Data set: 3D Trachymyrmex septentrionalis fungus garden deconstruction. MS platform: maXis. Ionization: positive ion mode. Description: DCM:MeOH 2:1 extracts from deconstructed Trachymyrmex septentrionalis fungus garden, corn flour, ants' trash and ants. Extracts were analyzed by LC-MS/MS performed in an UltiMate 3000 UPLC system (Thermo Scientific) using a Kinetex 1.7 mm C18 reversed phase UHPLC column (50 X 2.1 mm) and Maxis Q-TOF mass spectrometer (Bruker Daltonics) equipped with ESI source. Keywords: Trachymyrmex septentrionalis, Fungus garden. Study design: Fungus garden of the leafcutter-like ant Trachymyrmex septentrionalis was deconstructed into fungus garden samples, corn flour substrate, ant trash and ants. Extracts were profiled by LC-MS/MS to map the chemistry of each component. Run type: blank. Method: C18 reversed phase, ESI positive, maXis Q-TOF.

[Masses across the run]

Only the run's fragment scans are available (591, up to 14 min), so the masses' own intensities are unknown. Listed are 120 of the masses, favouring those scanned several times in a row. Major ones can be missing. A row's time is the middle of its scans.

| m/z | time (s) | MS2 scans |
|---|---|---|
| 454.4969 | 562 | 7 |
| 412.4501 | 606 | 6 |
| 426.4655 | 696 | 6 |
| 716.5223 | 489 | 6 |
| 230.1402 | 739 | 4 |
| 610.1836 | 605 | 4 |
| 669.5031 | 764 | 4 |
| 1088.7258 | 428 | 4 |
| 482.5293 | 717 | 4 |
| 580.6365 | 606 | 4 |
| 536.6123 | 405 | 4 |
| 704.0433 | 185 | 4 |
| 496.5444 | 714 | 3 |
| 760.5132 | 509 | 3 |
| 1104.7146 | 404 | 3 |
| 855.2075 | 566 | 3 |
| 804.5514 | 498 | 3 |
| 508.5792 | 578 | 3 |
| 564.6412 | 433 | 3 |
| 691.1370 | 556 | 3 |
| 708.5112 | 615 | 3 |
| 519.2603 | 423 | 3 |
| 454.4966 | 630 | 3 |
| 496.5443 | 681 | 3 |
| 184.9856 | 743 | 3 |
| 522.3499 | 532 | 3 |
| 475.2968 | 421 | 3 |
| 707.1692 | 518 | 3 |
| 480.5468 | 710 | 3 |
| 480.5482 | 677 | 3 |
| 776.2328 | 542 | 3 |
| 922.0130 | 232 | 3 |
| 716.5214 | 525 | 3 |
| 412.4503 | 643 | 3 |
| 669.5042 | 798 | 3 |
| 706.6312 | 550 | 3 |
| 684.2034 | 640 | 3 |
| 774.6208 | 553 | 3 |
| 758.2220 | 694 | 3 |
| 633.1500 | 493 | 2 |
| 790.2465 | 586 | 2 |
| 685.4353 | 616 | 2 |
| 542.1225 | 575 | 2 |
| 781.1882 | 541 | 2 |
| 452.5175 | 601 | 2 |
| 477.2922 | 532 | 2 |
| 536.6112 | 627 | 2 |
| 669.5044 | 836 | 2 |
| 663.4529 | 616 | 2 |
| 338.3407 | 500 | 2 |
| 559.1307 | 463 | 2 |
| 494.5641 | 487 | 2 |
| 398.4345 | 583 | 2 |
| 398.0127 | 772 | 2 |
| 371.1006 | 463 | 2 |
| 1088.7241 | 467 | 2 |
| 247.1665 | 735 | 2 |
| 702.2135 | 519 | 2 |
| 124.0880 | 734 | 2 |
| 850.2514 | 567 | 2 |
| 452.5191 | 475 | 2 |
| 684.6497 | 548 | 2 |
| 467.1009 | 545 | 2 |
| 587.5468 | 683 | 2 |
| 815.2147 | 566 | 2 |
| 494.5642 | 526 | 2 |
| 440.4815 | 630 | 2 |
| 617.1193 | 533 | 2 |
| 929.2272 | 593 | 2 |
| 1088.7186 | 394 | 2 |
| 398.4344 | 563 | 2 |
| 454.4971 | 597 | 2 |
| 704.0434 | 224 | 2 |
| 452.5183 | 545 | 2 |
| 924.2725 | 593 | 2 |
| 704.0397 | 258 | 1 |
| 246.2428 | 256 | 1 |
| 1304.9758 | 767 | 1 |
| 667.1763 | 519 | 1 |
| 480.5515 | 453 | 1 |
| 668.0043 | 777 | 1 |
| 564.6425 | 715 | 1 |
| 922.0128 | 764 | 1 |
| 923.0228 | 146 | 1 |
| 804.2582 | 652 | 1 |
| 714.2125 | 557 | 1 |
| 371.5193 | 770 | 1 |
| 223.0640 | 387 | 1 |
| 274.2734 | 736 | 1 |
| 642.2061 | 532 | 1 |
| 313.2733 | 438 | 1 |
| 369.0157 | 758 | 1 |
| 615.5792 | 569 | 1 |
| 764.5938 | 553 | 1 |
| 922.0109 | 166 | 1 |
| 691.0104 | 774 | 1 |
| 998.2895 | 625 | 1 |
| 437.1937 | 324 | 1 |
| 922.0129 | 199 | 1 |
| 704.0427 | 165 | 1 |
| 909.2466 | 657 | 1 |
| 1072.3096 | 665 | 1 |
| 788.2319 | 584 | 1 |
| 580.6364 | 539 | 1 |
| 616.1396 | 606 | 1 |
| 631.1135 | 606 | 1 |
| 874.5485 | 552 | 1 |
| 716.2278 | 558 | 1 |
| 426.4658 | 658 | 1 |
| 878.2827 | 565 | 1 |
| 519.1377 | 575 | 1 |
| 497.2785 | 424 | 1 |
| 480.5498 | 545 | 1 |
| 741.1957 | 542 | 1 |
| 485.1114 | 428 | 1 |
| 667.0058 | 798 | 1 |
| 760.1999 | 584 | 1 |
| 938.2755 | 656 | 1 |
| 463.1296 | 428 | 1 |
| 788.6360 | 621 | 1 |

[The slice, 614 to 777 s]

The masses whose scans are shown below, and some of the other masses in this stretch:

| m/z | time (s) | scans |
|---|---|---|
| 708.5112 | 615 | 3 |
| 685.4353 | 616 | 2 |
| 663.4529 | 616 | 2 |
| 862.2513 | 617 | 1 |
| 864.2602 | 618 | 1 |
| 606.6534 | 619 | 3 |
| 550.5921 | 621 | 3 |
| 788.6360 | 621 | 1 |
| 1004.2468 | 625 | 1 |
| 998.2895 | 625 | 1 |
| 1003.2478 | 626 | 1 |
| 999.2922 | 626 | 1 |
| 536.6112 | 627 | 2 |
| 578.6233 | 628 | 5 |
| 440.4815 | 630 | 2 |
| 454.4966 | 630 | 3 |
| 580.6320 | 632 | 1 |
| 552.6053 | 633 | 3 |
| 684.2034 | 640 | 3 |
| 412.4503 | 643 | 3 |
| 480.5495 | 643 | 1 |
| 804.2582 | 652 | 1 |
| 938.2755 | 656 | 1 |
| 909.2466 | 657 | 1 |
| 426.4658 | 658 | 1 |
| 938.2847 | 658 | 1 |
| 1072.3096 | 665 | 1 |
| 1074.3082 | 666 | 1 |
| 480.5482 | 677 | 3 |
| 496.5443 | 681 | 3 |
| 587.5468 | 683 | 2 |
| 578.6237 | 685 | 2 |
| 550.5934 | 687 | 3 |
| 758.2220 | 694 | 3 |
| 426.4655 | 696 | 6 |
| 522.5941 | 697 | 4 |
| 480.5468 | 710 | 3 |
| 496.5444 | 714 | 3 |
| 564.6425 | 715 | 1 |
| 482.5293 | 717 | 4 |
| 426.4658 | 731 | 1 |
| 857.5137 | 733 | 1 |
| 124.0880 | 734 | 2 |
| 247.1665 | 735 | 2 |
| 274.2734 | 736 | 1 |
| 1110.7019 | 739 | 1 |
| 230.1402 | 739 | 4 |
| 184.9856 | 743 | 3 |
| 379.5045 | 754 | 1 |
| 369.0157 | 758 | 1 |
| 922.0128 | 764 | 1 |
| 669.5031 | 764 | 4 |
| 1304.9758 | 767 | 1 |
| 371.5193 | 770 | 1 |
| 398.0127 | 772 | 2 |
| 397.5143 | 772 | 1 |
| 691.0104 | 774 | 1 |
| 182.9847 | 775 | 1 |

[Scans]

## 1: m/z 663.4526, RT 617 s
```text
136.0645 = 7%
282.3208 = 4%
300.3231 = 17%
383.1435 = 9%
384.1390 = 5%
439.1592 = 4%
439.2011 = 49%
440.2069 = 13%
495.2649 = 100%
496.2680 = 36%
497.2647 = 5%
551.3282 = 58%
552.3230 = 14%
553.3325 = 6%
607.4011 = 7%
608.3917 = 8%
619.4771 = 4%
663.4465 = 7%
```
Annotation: Likely Tris(2,4-di-tert-butylphenyl)phosphate, CC(C)(C)c1ccc(OP(=O)(Oc2ccc(C(C)(C)C)cc2C(C)(C)C)Oc2ccc(C(C)(C)C)cc2C(C)(C)C)c(C(C)(C)C)c1 (C42H63O4P, [M+H]+).
Peaks: m/z 383.1435 C22H24O4P+; m/z 495.2649 C30H40O4P+; m/z 551.3282 C34H48O4P+
Chance of each structure for C42H63O4P [M+H]+: Tris(2,4-di-tert-butylphenyl)phosphate, CC(C)(C)c1ccc(OP(=O)(Oc2ccc(C(C)(C)C)cc2C(C)(C)C)Oc2ccc(C(C)(C)C)cc2C(C)(C)C)c(C(C)(C)C)c1, p=0.83; not listed, p=0.17

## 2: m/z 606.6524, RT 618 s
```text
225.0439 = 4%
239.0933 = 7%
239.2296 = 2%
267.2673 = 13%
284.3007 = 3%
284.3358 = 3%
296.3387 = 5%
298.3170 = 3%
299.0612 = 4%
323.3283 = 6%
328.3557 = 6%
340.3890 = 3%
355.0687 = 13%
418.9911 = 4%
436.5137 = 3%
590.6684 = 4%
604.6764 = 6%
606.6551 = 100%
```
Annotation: Likely siloxane background ion. A better scan would help confirm this.

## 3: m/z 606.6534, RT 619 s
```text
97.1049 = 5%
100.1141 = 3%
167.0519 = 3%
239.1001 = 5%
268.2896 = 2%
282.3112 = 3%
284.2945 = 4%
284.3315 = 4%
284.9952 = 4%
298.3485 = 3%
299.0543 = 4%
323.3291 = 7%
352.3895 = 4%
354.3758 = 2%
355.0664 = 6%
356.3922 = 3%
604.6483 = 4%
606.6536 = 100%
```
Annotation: Likely siloxane background ion. A better scan would help confirm this.

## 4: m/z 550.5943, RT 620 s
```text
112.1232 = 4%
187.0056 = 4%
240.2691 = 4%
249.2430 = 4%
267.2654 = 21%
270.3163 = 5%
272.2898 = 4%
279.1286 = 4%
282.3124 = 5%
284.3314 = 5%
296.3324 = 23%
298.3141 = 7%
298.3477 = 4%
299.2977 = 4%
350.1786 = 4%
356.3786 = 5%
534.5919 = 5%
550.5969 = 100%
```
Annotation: Ion formula probably C37H76NO+. A better scan would help confirm this.

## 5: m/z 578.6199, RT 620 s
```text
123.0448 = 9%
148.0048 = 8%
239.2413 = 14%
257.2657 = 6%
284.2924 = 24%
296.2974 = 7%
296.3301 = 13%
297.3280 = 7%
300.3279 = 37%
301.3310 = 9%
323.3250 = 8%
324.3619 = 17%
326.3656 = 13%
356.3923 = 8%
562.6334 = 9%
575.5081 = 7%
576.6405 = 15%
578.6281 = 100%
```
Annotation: Ion formula probably C39H80NO+. A better scan would help confirm this.

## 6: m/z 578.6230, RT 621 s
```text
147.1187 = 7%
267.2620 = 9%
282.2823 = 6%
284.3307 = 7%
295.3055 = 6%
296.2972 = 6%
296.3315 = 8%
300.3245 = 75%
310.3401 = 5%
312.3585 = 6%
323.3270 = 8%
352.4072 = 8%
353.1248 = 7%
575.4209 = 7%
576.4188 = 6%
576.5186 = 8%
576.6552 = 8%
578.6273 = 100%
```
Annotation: Ion formula probably C39H80NO+.

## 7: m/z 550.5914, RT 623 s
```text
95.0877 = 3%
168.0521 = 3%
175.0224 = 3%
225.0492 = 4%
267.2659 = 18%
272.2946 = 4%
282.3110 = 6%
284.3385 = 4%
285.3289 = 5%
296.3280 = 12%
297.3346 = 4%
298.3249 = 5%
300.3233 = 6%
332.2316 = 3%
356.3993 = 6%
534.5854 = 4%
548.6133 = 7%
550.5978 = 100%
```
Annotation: Ion formula probably C37H76NO+. A better scan would help confirm this.

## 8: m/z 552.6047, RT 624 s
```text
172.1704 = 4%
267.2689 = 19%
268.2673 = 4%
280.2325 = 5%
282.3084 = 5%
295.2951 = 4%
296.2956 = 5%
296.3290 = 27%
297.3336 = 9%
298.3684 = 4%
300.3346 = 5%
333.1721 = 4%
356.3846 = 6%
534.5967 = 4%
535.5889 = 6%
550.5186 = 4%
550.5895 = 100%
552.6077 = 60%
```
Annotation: Ion formula probably C37H78NO+. A better scan would help confirm this.

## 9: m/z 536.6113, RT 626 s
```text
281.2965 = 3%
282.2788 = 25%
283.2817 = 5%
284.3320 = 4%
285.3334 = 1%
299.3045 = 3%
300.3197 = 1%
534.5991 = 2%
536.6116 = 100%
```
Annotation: Ion formula probably C37H78N+.

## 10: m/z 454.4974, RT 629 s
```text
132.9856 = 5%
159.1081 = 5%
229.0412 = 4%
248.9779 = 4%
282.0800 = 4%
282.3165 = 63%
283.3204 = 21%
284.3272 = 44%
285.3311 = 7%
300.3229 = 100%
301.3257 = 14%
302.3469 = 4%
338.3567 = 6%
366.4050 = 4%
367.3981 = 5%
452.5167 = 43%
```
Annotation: Ion formula probably C30H64NO+. A better scan would help confirm this. Much of the strong signal is not assigned to this ion.

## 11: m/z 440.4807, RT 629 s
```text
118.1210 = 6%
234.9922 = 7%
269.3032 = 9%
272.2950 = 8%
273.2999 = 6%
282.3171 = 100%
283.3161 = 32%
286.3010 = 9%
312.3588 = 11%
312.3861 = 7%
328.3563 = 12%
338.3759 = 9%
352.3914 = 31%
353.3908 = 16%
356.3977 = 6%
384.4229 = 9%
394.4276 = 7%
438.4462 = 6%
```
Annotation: Composition C29H62NO+; not identified further. A better scan would help confirm this.

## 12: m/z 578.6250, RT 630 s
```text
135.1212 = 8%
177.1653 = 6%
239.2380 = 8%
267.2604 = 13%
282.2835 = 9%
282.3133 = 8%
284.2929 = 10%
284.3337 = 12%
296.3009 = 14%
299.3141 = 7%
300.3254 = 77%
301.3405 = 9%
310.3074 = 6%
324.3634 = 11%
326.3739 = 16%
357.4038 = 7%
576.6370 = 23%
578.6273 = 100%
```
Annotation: Ion formula probably C39H80NO+. A better scan would help confirm this.

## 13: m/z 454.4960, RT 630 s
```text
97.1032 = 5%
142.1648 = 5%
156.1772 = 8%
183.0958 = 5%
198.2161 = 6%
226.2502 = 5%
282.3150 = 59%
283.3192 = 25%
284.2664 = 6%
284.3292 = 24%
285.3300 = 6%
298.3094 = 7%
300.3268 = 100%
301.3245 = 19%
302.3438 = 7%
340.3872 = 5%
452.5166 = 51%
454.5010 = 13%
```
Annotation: Ion formula probably C30H64NO+. A better scan would help confirm this.
Peaks: m/z 282.3150 C19H40N+; m/z 300.3268 C19H42NO+; m/z 454.5010 C30H64NO+ (precursor)

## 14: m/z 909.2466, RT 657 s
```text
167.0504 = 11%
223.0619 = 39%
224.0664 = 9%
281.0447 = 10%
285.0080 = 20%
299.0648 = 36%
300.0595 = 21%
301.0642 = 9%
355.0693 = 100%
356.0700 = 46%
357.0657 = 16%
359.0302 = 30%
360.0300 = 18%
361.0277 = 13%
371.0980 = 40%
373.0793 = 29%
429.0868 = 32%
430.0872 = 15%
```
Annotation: Likely siloxane background ion.

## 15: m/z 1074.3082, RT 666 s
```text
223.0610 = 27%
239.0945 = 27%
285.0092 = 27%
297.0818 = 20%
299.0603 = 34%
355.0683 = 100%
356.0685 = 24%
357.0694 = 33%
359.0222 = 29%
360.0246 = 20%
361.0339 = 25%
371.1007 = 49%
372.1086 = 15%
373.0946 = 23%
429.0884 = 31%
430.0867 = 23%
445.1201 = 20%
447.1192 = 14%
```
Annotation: Likely siloxane background ion. A better scan would help confirm this.

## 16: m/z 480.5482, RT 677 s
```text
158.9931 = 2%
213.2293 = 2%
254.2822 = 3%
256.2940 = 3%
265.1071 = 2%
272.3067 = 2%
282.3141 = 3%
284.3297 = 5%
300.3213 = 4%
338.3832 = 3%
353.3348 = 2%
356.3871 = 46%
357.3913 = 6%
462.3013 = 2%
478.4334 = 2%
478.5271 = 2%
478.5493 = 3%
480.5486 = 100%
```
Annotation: Ion formula probably C33H70N+. A better scan would help confirm this.

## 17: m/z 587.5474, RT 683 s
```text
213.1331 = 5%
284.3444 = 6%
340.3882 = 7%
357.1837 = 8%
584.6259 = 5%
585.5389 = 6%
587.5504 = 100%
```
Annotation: Composition C36H72N2NaO2+; not identified further. This ion alone may not settle the call.

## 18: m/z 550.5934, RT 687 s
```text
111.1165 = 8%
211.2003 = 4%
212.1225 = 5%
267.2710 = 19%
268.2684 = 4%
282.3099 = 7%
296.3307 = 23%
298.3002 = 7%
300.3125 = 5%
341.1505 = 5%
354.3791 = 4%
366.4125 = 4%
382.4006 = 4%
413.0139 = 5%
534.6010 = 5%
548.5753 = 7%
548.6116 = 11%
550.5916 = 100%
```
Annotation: Ion formula probably C37H76NO+. A better scan would help confirm this.

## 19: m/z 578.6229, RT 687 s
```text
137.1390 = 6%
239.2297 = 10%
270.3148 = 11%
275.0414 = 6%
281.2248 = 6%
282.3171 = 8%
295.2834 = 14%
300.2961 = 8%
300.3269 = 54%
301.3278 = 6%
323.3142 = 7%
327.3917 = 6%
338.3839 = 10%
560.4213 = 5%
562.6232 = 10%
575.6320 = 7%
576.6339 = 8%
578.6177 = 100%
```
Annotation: Tentative formulas, best first: C39H80NO+ 0.17. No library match.

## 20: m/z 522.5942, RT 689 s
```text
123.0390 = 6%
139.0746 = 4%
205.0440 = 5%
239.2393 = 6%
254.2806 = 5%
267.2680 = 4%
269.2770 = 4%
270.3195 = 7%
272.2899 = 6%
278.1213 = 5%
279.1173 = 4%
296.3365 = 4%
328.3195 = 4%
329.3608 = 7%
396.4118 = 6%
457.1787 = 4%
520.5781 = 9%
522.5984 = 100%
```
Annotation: Ion formula probably C36H76N+. A better scan would help confirm this.

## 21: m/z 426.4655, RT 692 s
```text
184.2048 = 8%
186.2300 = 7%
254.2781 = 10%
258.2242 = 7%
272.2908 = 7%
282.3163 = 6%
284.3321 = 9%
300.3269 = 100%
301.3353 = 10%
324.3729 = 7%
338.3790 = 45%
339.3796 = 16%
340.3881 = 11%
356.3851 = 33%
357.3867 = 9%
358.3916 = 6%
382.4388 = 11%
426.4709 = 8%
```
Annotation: Ion formula probably C28H60NO+. A better scan would help confirm this.
Peaks: m/z 282.3163 C19H40N+; m/z 284.3321 C19H42N+; m/z 300.3269 C19H42NO+; m/z 338.3790 C23H48N+ (loss of C5H12O); m/z 426.4709 C28H60NO+ (precursor)

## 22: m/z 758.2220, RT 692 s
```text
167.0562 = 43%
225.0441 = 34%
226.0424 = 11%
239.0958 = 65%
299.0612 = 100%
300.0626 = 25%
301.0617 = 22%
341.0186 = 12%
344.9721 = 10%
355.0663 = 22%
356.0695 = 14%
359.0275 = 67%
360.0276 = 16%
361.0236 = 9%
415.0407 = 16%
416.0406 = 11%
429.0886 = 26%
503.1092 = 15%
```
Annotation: Likely siloxane background ion.

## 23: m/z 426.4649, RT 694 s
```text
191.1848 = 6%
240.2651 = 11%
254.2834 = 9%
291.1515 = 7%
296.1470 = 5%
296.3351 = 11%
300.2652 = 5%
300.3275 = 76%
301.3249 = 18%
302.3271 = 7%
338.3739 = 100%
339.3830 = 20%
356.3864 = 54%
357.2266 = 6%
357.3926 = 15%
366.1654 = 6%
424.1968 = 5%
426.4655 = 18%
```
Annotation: Ion formula probably C28H60NO+. A better scan would help confirm this.

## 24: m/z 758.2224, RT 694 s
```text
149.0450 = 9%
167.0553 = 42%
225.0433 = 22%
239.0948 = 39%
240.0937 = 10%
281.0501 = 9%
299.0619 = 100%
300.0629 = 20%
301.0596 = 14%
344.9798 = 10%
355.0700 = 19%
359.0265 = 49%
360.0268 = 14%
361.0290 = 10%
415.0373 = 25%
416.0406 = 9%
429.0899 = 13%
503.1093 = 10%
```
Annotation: Likely siloxane background ion.

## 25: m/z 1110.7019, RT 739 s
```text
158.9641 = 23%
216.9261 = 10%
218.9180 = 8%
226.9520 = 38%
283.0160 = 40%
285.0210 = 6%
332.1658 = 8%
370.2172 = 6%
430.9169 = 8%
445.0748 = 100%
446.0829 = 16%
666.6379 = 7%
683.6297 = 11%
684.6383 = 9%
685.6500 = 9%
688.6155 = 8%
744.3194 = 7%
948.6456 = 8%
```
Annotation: Ion formula probably C54H106NNaO18P+. Class: Sphingolipids. This ion alone may not settle the call.
Peaks: m/z 332.1658 C22H22NO2+; m/z 744.3194 C29H56NNaO17P+

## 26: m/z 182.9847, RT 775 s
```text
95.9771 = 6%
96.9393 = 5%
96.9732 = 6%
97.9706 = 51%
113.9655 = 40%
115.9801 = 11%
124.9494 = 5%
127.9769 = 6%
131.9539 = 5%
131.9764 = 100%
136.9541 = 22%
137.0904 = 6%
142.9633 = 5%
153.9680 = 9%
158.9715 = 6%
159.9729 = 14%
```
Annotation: Likely inorganic or metal-containing ion.

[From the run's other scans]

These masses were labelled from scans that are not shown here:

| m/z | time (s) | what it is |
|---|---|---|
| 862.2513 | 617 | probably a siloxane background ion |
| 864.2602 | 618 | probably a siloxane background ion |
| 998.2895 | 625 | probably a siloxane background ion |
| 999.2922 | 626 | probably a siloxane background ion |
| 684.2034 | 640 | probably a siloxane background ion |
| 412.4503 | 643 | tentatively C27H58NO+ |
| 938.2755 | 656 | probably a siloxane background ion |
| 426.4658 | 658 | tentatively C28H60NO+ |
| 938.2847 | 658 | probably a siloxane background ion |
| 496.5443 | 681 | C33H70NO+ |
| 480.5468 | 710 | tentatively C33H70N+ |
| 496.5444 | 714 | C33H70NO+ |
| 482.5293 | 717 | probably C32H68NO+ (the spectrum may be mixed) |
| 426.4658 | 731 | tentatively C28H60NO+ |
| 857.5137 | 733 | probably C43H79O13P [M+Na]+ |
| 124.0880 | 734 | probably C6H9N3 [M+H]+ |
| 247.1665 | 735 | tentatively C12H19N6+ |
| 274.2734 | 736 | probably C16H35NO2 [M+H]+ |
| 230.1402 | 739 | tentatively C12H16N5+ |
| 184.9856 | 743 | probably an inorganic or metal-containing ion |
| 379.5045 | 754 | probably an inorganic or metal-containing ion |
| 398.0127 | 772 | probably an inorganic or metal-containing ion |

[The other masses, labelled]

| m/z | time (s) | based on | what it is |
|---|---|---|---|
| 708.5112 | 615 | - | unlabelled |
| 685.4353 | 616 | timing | probably [M+Na]+ of the molecule that gives 663.4529 (likely Tris(2,4-di-tert-butylphenyl)phosphate), usually a lab contaminant |
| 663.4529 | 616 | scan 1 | likely Tris(2,4-di-tert-butylphenyl)phosphate, C42H63O4P [M+H]+, usually a lab contaminant |
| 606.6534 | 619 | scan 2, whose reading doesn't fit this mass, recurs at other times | unlabelled (perhaps background, or a peak's tail) |
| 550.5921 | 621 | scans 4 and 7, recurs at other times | tentatively C37H76NO+ (perhaps background, or a peak's tail) |
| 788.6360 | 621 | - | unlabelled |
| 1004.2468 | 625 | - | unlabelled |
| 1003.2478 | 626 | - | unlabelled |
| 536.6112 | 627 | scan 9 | tentatively C37H78N+ |
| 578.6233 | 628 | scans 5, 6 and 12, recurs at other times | tentatively C39H80NO+ (perhaps background, or a peak's tail) |
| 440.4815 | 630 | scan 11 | probably C29H62NO+ |
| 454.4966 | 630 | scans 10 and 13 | tentatively C30H64NO+ (the spectrum may be mixed) |
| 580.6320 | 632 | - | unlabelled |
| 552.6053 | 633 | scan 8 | tentatively C37H78NO+ |
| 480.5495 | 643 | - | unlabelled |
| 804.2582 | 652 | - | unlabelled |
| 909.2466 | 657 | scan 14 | probably a siloxane background ion |
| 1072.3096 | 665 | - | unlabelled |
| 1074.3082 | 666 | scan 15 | probably a siloxane background ion |
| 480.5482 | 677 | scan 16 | tentatively C33H70N+ |
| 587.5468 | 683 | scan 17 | probably C36H72N2NaO2+ |
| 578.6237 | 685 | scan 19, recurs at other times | unlabelled (perhaps background, or a peak's tail) |
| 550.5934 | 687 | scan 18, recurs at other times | tentatively C37H76NO+ (perhaps background, or a peak's tail) |
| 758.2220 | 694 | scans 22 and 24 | probably a siloxane background ion |
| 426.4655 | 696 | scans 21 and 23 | tentatively C28H60NO+ |
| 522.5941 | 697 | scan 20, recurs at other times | tentatively C36H76N+ (perhaps background, or a peak's tail) |
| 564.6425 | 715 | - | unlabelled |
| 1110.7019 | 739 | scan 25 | tentatively C54H106NNaO18P+ |
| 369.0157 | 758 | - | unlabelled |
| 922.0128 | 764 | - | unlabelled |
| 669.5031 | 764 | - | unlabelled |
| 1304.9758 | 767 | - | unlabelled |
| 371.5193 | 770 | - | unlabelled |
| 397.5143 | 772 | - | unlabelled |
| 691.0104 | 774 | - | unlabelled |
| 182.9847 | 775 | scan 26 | probably an inorganic or metal-containing ion |

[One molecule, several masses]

- At 616 s, 2 masses probably come from one molecule, likely Tris(2,4-di-tert-butylphenyl)phosphate (C42H63O4P), usually a lab contaminant: 663.4529 [M+H]+ and 685.4353 [M+Na]+.